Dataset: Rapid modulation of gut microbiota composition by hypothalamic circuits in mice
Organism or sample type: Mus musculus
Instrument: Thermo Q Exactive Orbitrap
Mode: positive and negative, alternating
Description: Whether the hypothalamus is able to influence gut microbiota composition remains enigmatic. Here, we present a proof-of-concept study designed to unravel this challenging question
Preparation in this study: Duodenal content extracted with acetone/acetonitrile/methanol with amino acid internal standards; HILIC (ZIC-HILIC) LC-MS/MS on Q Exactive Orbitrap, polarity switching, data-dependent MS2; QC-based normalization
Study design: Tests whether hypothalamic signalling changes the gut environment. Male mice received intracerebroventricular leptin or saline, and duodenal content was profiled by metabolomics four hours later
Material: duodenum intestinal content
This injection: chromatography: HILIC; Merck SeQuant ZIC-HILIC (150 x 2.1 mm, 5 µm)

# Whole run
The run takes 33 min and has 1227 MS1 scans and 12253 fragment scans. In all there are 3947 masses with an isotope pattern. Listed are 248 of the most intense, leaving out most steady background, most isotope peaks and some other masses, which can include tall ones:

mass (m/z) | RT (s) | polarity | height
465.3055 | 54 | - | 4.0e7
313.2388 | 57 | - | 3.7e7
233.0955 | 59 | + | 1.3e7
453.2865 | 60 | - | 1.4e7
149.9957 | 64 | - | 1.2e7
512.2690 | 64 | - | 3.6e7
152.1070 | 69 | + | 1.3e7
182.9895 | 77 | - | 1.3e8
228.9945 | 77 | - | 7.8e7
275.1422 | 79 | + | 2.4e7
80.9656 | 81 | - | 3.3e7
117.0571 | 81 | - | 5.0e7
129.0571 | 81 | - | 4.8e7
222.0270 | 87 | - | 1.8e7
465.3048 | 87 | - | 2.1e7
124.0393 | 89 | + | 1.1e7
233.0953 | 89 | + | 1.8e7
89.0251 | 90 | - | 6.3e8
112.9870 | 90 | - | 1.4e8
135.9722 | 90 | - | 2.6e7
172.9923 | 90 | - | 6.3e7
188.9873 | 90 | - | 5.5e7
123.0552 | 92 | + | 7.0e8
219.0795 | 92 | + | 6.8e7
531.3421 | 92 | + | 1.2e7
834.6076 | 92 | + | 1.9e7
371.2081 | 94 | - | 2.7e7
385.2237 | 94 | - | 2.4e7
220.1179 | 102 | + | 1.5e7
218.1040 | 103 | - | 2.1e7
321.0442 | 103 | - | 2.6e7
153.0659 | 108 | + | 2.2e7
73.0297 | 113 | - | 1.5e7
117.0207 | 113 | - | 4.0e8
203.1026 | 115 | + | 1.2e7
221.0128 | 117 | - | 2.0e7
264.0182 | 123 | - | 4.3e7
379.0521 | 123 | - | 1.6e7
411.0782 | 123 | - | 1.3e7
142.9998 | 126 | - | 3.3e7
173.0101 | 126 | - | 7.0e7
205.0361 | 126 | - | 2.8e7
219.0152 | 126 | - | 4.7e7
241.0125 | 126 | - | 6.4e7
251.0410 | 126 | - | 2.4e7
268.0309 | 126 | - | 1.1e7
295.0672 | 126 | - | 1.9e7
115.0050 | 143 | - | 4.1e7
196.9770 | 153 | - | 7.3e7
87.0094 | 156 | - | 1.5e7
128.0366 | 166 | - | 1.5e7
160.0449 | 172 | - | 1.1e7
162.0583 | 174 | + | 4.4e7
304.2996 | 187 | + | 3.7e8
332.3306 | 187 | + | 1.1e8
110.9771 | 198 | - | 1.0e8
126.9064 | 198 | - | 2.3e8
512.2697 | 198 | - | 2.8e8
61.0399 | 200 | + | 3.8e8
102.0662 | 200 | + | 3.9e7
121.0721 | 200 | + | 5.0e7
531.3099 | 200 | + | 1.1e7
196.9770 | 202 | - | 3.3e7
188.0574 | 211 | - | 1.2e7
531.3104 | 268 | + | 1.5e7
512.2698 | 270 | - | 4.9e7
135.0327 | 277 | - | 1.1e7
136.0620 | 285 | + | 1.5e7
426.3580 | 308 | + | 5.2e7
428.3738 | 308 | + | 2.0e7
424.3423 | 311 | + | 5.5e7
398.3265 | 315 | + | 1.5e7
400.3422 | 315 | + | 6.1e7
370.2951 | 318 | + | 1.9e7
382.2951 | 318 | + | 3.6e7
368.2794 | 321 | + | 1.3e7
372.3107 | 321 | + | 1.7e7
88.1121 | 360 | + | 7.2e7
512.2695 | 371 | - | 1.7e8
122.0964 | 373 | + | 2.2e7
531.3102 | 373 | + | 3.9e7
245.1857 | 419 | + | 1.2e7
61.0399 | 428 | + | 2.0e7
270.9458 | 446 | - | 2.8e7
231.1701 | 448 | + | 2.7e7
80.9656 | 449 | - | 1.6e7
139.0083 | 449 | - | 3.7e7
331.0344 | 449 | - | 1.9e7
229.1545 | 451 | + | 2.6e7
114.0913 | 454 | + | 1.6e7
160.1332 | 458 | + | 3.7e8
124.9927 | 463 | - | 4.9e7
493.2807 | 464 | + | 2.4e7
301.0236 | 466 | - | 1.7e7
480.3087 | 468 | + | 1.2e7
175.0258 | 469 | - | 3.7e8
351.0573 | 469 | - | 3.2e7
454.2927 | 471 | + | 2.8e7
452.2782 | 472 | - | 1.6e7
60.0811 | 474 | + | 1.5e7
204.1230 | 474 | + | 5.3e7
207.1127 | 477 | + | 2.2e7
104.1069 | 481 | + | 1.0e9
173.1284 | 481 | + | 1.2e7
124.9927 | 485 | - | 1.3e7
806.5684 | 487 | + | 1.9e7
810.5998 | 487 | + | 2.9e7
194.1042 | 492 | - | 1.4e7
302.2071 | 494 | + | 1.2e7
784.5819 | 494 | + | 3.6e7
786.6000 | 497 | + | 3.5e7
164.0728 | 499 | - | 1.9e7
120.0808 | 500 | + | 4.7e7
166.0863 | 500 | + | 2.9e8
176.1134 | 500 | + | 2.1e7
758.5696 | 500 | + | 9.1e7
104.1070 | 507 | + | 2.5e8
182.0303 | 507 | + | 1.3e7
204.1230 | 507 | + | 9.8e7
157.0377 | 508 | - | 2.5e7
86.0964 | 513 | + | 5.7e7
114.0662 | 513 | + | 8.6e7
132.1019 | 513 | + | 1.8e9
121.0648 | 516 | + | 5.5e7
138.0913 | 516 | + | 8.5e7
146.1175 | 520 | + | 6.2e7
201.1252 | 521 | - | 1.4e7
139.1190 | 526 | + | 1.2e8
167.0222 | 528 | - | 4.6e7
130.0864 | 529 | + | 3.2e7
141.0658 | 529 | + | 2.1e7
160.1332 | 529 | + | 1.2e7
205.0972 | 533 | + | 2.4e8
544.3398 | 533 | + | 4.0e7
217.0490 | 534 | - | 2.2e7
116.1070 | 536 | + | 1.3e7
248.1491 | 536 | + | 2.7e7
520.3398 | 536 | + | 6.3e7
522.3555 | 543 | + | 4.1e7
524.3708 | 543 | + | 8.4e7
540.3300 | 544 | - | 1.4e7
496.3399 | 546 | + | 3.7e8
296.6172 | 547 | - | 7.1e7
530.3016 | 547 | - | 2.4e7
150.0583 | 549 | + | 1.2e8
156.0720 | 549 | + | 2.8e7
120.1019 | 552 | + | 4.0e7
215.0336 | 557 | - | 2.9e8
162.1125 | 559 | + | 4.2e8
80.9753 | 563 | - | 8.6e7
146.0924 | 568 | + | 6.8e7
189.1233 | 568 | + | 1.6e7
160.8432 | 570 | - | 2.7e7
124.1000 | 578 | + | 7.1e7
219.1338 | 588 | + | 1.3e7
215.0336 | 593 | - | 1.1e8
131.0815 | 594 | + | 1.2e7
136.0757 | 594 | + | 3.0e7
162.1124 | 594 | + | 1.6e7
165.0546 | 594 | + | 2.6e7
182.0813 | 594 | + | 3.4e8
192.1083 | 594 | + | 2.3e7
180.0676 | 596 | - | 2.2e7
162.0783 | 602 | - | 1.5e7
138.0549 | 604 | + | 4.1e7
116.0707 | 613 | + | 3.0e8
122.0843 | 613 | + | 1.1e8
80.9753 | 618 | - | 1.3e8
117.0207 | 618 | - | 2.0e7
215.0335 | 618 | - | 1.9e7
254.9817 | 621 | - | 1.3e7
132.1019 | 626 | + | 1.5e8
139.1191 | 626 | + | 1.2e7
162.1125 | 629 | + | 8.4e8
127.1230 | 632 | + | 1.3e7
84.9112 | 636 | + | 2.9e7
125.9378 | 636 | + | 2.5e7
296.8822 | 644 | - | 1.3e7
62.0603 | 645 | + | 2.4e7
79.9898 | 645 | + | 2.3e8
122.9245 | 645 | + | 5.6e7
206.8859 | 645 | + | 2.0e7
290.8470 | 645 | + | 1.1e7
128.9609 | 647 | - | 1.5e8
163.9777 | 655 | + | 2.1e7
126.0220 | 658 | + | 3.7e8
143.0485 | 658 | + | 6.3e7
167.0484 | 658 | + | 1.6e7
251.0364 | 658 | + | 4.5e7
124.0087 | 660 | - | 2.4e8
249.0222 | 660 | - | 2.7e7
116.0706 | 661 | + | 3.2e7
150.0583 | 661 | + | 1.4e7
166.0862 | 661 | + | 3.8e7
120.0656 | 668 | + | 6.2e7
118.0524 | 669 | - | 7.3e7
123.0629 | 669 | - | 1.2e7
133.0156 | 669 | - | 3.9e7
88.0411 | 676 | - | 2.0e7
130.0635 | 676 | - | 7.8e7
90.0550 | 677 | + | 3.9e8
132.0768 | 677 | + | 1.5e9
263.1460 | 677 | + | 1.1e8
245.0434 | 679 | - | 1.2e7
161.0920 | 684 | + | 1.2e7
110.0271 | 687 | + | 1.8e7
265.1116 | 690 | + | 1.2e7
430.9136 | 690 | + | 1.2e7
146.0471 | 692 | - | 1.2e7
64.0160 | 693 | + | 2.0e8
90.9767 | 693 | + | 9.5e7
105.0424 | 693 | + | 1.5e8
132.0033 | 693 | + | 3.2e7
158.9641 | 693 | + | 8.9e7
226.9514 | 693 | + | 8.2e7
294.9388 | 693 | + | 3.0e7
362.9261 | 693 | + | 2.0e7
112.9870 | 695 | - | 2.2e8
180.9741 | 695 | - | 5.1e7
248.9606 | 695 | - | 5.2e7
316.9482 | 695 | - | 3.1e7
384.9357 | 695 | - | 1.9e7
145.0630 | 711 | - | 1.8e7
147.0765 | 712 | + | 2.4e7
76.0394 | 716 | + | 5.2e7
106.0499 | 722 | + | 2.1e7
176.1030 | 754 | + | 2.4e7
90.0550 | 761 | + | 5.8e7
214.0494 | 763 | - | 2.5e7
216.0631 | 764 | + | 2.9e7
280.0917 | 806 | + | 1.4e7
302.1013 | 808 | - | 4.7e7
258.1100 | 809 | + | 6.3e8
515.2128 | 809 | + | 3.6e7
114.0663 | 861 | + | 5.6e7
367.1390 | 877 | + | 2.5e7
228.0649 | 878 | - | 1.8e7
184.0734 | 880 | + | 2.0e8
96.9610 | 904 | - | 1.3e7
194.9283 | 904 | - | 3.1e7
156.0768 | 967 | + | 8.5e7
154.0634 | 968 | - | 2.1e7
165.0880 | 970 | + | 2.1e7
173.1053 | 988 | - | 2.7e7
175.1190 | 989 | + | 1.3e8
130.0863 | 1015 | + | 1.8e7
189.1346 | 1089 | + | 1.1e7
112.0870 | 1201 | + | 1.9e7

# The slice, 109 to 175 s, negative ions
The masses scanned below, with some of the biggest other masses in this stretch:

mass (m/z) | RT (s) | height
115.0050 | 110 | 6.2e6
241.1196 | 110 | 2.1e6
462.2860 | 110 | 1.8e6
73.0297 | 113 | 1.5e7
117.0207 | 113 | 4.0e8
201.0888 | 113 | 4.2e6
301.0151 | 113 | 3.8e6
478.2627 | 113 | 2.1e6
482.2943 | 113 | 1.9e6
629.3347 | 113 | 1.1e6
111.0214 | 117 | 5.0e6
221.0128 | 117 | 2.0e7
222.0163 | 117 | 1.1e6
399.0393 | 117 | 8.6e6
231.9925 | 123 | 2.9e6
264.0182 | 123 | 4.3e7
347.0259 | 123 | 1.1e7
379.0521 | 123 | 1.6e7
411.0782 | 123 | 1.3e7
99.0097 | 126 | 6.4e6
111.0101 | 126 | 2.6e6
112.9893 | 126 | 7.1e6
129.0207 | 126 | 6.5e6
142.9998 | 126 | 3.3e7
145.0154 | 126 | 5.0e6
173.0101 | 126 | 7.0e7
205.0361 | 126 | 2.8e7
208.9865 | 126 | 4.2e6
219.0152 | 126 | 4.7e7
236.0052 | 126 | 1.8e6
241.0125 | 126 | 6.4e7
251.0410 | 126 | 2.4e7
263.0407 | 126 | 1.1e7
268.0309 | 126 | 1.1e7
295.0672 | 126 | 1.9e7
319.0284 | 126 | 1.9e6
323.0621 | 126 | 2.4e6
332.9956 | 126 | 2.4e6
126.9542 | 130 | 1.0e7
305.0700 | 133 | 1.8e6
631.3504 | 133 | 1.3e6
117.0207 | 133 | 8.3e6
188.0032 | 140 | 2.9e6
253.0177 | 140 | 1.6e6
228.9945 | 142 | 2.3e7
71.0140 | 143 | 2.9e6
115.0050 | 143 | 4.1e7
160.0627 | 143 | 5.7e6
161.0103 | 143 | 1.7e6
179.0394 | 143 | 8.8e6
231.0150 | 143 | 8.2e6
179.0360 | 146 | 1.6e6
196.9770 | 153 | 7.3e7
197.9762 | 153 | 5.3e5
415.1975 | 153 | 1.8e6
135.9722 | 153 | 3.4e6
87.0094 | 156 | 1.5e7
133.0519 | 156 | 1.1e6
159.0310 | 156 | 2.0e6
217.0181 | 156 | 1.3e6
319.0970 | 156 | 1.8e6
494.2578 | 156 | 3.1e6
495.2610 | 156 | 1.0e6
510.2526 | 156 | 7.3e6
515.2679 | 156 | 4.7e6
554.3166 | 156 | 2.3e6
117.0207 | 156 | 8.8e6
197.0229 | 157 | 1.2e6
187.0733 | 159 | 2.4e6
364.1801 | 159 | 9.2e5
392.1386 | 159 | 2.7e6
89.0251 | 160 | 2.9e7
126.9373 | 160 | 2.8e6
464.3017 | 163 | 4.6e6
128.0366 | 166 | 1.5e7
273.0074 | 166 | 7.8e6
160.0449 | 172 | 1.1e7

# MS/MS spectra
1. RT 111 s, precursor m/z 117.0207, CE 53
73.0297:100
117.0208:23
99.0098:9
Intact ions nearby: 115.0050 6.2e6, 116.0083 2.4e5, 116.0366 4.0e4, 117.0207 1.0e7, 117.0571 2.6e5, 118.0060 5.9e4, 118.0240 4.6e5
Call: Reads as inorganic or metal-containing ion. This scan alone may not settle the call. Confidence 0.78.

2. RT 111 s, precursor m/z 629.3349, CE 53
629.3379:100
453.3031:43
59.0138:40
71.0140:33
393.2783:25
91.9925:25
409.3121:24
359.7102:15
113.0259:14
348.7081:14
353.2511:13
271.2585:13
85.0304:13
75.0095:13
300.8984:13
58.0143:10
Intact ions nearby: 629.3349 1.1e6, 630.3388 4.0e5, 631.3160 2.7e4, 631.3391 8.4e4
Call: Mass differences fit C6H8O6 to 453.3031. Fragments with one fitting formula: 71.0140 C3H3O2-, 59.0138 C2H3O2-.

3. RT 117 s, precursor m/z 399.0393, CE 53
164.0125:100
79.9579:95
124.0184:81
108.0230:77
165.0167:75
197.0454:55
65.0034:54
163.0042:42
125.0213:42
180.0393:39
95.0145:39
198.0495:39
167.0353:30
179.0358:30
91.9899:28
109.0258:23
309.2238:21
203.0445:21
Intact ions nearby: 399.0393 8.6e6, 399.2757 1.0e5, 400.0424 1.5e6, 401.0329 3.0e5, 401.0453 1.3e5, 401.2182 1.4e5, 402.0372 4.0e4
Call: Ion formula probably C16H15O10S-.

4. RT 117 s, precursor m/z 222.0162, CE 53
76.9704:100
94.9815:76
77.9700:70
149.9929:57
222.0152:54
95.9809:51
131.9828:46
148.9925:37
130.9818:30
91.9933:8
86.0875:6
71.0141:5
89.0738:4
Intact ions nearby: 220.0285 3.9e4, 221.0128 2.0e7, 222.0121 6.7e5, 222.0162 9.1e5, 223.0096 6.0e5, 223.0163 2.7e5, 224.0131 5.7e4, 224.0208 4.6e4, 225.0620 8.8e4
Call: Reads as inorganic or metal-containing ion. Confidence 0.65.

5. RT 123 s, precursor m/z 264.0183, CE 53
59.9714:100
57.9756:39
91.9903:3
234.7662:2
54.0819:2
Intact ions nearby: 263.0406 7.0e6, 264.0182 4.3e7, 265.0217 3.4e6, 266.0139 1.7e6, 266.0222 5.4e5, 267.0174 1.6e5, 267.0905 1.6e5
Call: Reads as inorganic or metal-containing ion. This scan alone may not settle the call. Confidence 0.78.

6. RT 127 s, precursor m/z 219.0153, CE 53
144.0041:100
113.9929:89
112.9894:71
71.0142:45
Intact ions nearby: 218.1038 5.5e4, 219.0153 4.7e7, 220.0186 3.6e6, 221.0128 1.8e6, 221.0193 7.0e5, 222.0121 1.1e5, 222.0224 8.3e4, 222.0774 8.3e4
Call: Ion formula probably C7H7O8-. Another ion of the same compound would help confirm this. Some main peaks are unassigned, so the spectrum may be mixed.

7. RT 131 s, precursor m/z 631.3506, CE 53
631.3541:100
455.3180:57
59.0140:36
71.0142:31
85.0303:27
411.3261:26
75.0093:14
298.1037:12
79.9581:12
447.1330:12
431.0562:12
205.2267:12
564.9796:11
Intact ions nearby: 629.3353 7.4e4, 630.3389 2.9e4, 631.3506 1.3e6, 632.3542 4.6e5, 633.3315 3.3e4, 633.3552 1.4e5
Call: Mass differences fit C6H8O6 to 455.3180. Fragments with one fitting formula: 75.0093 C2H3O3-, 71.0142 C3H3O2-, 59.0140 C2H3O2-.

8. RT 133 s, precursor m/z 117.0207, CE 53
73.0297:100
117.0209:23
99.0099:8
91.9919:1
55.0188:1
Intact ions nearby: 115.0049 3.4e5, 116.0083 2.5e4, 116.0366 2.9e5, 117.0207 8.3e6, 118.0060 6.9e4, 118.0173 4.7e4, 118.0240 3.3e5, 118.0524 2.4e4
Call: Ion formula probably C5HN4-. Another ion of the same compound would help confirm this.

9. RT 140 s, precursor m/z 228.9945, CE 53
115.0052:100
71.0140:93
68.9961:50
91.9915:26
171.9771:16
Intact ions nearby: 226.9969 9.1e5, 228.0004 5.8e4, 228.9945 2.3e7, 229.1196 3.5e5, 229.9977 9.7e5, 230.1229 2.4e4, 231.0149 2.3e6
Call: The ion is C4H3F6O4-. Confidence 0.97. Class: Organooxygen compounds. This scan alone may not settle the call.
Peak assignments:
68.9961 CF3-
71.0140 C3H3O2-

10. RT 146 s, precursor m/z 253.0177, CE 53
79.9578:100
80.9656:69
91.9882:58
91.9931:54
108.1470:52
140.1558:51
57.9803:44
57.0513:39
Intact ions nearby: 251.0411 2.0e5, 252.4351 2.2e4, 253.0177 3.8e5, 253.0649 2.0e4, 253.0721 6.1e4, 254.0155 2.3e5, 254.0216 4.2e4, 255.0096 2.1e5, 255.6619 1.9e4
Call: Ion C11H9O5S-, likely [M-H]- of C11H10O5S; structure open. Some main peaks are unassigned, so the spectrum may be mixed.

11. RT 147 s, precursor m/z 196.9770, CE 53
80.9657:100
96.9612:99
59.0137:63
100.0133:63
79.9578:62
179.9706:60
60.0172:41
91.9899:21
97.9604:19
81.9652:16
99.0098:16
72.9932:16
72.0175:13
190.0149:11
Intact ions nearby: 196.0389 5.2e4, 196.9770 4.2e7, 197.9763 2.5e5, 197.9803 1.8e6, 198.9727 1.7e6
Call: Fragments with one fitting formula: 72.9932 C2HO3-, 59.0137 C2H3O2-.

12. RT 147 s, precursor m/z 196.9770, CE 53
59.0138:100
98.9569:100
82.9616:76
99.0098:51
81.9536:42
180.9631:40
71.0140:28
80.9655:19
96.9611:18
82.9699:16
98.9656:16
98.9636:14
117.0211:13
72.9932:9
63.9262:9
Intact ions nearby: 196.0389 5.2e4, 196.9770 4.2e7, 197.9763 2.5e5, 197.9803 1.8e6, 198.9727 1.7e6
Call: Mass differences fit SO3 to 117.0211. Fragments with one fitting formula: 72.9932 C2HO3-, 71.0140 C3H3O2-, 59.0138 C2H3O2-.

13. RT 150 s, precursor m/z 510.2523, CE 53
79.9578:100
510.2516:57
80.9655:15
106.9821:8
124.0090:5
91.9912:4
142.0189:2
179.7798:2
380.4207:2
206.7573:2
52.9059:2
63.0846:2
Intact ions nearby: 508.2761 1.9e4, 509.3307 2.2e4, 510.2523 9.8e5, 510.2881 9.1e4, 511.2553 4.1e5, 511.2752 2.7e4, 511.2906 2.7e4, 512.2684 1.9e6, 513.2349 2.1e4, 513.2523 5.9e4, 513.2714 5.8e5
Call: Ion formula probably C26H40NO7S-. Confidence 0.68. Class: Steroids and steroid derivatives.
Peak assignments:
80.9655 HO3S-
510.2516 precursor

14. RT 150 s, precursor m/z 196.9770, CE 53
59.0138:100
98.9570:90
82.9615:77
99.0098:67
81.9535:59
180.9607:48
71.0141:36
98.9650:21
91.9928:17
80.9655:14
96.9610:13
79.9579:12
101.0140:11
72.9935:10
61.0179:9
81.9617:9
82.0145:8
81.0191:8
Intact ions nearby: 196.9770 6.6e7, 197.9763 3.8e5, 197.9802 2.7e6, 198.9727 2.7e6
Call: Fragments with one fitting formula: 72.9935 C2HO3-, 71.0141 C3H3O2-, 59.0138 C2H3O2-.

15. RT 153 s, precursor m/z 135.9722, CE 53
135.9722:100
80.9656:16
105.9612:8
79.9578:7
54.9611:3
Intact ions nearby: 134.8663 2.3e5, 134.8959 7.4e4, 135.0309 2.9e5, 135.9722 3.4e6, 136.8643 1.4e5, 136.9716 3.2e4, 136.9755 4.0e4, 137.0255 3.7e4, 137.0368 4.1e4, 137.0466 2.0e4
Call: Reads as inorganic or metal-containing ion. This scan alone may not settle the call. Confidence 0.78.

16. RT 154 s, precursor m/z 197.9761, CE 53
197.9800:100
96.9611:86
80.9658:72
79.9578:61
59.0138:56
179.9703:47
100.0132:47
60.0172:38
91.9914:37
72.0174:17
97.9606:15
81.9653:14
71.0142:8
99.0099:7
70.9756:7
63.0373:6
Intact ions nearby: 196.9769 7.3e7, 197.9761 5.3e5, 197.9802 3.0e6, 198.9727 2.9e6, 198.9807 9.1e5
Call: Unassigned. The spectrum may be mixed.

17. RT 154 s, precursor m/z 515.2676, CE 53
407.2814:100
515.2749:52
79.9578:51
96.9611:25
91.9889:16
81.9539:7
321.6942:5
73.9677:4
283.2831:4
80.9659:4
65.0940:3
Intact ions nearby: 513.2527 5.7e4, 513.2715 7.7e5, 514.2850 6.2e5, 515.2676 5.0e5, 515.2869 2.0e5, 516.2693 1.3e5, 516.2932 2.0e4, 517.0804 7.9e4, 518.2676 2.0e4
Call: Tentative formulas, best first: C26H43O8S-, score 0.17.

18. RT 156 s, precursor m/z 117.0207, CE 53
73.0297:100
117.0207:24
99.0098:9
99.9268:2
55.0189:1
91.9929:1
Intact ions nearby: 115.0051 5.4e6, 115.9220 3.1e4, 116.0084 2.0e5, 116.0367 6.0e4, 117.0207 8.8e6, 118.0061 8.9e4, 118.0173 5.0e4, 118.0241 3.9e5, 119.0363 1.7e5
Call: Mass differences fit CO2 to 73.0297. Fragments with one fitting formula: 73.0297 C3H5O2-.

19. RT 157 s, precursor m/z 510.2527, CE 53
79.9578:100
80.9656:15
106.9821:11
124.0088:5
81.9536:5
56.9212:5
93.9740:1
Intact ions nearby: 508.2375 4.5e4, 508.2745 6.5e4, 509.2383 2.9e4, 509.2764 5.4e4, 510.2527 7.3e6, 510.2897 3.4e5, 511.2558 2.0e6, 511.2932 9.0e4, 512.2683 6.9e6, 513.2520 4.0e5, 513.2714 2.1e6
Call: Ion formula probably C26H40NO7S-. Confidence 0.68. Class: Steroids and steroid derivatives.
Peak assignments:
80.9656 HO3S-

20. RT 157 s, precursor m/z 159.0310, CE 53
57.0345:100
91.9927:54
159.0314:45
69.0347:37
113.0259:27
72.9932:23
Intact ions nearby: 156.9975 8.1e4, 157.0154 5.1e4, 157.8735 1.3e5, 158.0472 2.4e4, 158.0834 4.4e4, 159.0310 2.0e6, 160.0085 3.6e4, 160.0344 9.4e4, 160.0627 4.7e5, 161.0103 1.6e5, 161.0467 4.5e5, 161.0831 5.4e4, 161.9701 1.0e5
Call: Mass differences fit CH2O2 to 113.0259. Fragments with one fitting formula: 72.9932 C2HO3-, 69.0347 C4H5O-, 57.0345 C3H5O-.

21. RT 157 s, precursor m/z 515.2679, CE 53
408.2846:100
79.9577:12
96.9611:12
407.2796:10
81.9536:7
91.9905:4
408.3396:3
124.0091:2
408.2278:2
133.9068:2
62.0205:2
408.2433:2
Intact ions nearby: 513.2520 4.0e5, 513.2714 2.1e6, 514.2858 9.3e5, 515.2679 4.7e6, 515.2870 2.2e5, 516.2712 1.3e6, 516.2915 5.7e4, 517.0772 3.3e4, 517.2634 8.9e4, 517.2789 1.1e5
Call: Ion formula probably C26H43O8S-. This scan alone may not settle the call.

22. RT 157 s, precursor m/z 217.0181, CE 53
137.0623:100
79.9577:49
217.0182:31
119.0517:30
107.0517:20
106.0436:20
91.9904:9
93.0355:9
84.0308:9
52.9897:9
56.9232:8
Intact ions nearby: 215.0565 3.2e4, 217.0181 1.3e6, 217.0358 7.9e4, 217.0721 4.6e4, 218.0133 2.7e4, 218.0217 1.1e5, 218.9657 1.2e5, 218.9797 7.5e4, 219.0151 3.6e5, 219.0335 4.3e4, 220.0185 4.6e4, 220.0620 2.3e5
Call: Ion C8H9O5S-, likely [M-H]- of C8H10O5S; structure open.

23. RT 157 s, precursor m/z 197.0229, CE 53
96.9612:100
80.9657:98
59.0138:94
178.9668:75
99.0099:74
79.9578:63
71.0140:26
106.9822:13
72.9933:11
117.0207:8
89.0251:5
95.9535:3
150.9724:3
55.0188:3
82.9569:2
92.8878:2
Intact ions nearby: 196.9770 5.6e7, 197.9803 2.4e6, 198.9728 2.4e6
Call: Fragments with one fitting formula: 72.9933 C2HO3-, 71.0140 C3H3O2-, 59.0138 C2H3O2-. The spectrum may be mixed.

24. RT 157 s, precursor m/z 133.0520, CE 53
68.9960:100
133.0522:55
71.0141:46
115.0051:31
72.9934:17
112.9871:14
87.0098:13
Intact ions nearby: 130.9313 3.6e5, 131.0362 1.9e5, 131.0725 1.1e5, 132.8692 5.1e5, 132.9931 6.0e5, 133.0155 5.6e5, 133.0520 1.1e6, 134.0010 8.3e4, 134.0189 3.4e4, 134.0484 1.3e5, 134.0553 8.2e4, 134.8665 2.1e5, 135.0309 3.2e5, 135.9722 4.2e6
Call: Fragments with one fitting formula: 72.9934 C2HO3-, 71.0141 C3H3O2-. The spectrum may be mixed.

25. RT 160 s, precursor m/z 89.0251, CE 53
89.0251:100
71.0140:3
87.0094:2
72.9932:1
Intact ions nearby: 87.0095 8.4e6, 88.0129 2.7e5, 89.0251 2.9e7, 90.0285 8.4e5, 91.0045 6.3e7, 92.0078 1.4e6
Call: Ion C3H5O3-, likely [M-H]- of C3H6O3; structure open. Confidence 0.84.
Peak assignments:
71.0140 C3H3O2- (H2O lost)
72.9932 C2HO3- (CH4 lost)
89.0251 precursor
Candidates for C3H6O3 [M-H]-, with the chance of each:
Lactic acid, CC(O)C(=O)O 0.24
1,1-dihydroxypropan-2-one, CC(=O)C(O)O 0.08
Dihydroxyacetone, O=C(CO)CO 0.06
prop-2-ene-1,1,2-triol, C=C(O)C(O)O 0.05
3,3-dihydroxypropanal, O=CCC(O)O 0.04
not listed 0.53

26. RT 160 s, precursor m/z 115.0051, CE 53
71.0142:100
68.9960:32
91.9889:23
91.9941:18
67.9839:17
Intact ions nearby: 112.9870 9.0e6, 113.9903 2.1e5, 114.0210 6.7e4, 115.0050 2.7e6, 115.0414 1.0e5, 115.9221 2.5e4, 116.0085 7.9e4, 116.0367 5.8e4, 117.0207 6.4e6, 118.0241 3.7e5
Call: Mass differences fit CO2 to 71.0142. Fragments with one fitting formula: 71.0142 C3H3O2-.

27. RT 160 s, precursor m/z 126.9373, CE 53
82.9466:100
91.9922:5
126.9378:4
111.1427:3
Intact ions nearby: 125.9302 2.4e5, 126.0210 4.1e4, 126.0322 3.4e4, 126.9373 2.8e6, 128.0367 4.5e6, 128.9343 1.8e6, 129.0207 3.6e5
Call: Reads as inorganic or metal-containing ion. This scan alone may not settle the call. Confidence 0.77.

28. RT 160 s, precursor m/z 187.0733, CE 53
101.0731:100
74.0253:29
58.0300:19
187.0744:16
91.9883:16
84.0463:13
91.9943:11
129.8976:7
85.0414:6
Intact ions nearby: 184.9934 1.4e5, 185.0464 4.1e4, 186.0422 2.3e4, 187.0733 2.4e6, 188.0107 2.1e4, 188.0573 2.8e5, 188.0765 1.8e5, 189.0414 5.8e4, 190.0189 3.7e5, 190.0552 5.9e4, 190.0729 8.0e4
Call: Mass differences fit C3H2O3 to 101.0731, C5H7NO3 to 58.0300. Fragments with one fitting formula: 74.0253 C2H4NO2-, 58.0300 C2H4NO-. Possible markers: 74.0253 (glycinate).

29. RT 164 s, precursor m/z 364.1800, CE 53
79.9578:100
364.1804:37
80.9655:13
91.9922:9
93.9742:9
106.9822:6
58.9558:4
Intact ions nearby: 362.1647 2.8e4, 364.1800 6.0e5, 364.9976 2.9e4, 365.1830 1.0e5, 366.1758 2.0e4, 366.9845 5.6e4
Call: Ion formula probably C16H30NO6S-. Confidence 0.60.
Peak assignments:
80.9655 HO3S-
364.1804 precursor
Candidates for C16H31NO6S [M-H]-, with the chance of each:
O=C(O)CCCCCCCCCCCCC(=O)NCCS(=O)(=O)O (in silico) 0.10
not listed 0.90

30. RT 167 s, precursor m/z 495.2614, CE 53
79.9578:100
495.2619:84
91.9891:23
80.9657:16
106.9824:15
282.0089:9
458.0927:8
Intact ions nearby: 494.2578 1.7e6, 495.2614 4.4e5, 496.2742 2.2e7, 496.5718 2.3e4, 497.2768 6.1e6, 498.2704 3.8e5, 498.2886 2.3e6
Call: Ion C26H40NO6S-, likely [M-H]- of C26H41NO6S; structure open. Confidence 0.78. Class: Steroids and steroid derivatives. The selected precursor is its M+1 isotope peak.

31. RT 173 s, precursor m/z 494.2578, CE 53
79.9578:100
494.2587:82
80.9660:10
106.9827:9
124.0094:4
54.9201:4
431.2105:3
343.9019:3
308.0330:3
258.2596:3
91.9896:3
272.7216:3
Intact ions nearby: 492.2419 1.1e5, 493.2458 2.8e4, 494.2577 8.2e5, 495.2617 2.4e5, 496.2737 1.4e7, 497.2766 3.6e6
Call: Ion formula probably C26H40NO6S-. Another ion of the same compound would help confirm this. Confidence 0.84.
Peak assignments:
80.9660 HO3S-
494.2587 precursor

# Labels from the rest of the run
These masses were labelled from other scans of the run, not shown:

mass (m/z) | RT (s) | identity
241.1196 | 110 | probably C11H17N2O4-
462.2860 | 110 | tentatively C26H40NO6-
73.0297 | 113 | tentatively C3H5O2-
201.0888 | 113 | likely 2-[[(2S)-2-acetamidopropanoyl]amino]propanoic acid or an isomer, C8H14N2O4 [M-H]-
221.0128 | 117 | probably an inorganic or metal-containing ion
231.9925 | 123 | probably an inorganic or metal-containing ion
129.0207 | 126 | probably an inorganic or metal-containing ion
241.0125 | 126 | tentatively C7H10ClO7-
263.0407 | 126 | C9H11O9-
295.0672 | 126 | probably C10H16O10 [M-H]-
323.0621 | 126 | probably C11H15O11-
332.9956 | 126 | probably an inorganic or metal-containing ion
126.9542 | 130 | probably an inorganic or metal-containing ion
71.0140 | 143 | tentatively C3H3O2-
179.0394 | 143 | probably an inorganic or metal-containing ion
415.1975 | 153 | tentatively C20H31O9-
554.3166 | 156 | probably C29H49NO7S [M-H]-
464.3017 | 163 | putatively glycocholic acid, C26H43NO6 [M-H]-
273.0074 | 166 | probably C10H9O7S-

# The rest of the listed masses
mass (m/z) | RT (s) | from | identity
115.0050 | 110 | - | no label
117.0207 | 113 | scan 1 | probably an inorganic or metal-containing ion
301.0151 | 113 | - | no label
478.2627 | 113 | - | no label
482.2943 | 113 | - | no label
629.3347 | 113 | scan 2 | no label
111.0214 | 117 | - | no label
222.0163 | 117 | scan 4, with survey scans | probably an isotope peak of 221.0128
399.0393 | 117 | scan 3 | tentatively C16H15O10S-
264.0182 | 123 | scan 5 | probably an inorganic or metal-containing ion
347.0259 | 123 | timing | probably [2M-H]- of the molecule that gives 219.0152 (tentatively C6H6O6)
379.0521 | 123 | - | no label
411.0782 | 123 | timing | probably [2M-H]- of the molecule that gives 241.0125 (tentatively C7H10O7)
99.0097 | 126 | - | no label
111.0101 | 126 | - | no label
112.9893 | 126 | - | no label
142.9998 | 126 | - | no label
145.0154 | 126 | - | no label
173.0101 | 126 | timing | probably [M-H]- of the molecule that gives 219.0152 (tentatively C6H6O6)
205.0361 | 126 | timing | probably [M-H]- of the molecule that gives 241.0125 (tentatively C7H10O7)
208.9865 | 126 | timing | probably [M+Cl]- of the molecule that gives 219.0152 (tentatively C6H6O6)
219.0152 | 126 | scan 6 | tentatively C7H7O8- (the spectrum may be mixed), which with 173.0101, 208.9865, 236.0052 and 347.0259 fits [M+HCOO]- of C6H6O6
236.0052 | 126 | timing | probably [M+NO3]- of the molecule that gives 219.0152 (tentatively C6H6O6)
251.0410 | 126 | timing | probably [M+HCOO]- of the molecule that gives 241.0125 (tentatively C7H10O7)
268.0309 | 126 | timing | probably [M+NO3]- of the molecule that gives 241.0125 (tentatively C7H10O7)
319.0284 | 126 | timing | probably [M+CF3COO]- of the molecule that gives 241.0125 (tentatively C7H10O7)
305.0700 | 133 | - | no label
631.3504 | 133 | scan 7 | no label
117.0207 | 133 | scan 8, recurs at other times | tentatively C5HN4- (perhaps background, or a peak's tail)
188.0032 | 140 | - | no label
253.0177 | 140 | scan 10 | probably C11H10O5S [M-H]- (the spectrum may be mixed)
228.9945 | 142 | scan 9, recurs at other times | probably C4H3F6O4- (perhaps background, or a peak's tail)
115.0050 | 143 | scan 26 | no label
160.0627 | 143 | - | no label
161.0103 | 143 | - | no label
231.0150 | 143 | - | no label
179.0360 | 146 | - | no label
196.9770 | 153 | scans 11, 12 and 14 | no label
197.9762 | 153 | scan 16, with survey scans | probably an isotope peak of 196.9770
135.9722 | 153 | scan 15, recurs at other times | probably an inorganic or metal-containing ion (perhaps background, or a peak's tail)
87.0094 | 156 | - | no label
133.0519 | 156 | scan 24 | no label
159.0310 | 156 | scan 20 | no label
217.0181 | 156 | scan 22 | probably C8H10O5S [M-H]-
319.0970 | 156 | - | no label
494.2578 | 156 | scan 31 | tentatively C26H40NO6S-
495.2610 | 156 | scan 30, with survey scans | probably an isotope peak of 494.2578
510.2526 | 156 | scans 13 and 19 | tentatively C26H40NO7S-
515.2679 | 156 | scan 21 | tentatively C26H43O8S-
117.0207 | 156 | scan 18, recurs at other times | no label (perhaps background, or a peak's tail)
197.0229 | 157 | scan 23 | no label
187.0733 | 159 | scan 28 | no label
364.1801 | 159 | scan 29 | tentatively C16H30NO6S-
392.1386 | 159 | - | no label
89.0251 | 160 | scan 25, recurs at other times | probably C3H6O3 [M-H]- (perhaps background, or a peak's tail)
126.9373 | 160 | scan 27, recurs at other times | probably an inorganic or metal-containing ion (perhaps background, or a peak's tail)
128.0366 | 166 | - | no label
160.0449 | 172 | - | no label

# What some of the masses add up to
- At 126 s, 5 masses probably come from one molecule, C6H6O6: 219.0152 [M+HCOO]-, 173.0101 [M-H]-, 208.9865 [M+Cl]-, 236.0052 [M+NO3]- and 347.0259 [2M-H]-.
- At 126 s, 6 masses probably come from one molecule, C7H10O7: 241.0125 [M+Cl]-, 205.0361 [M-H]-, 251.0410 [M+HCOO]-, 268.0309 [M+NO3]-, 319.0284 [M+CF3COO]- and 411.0782 [2M-H]-.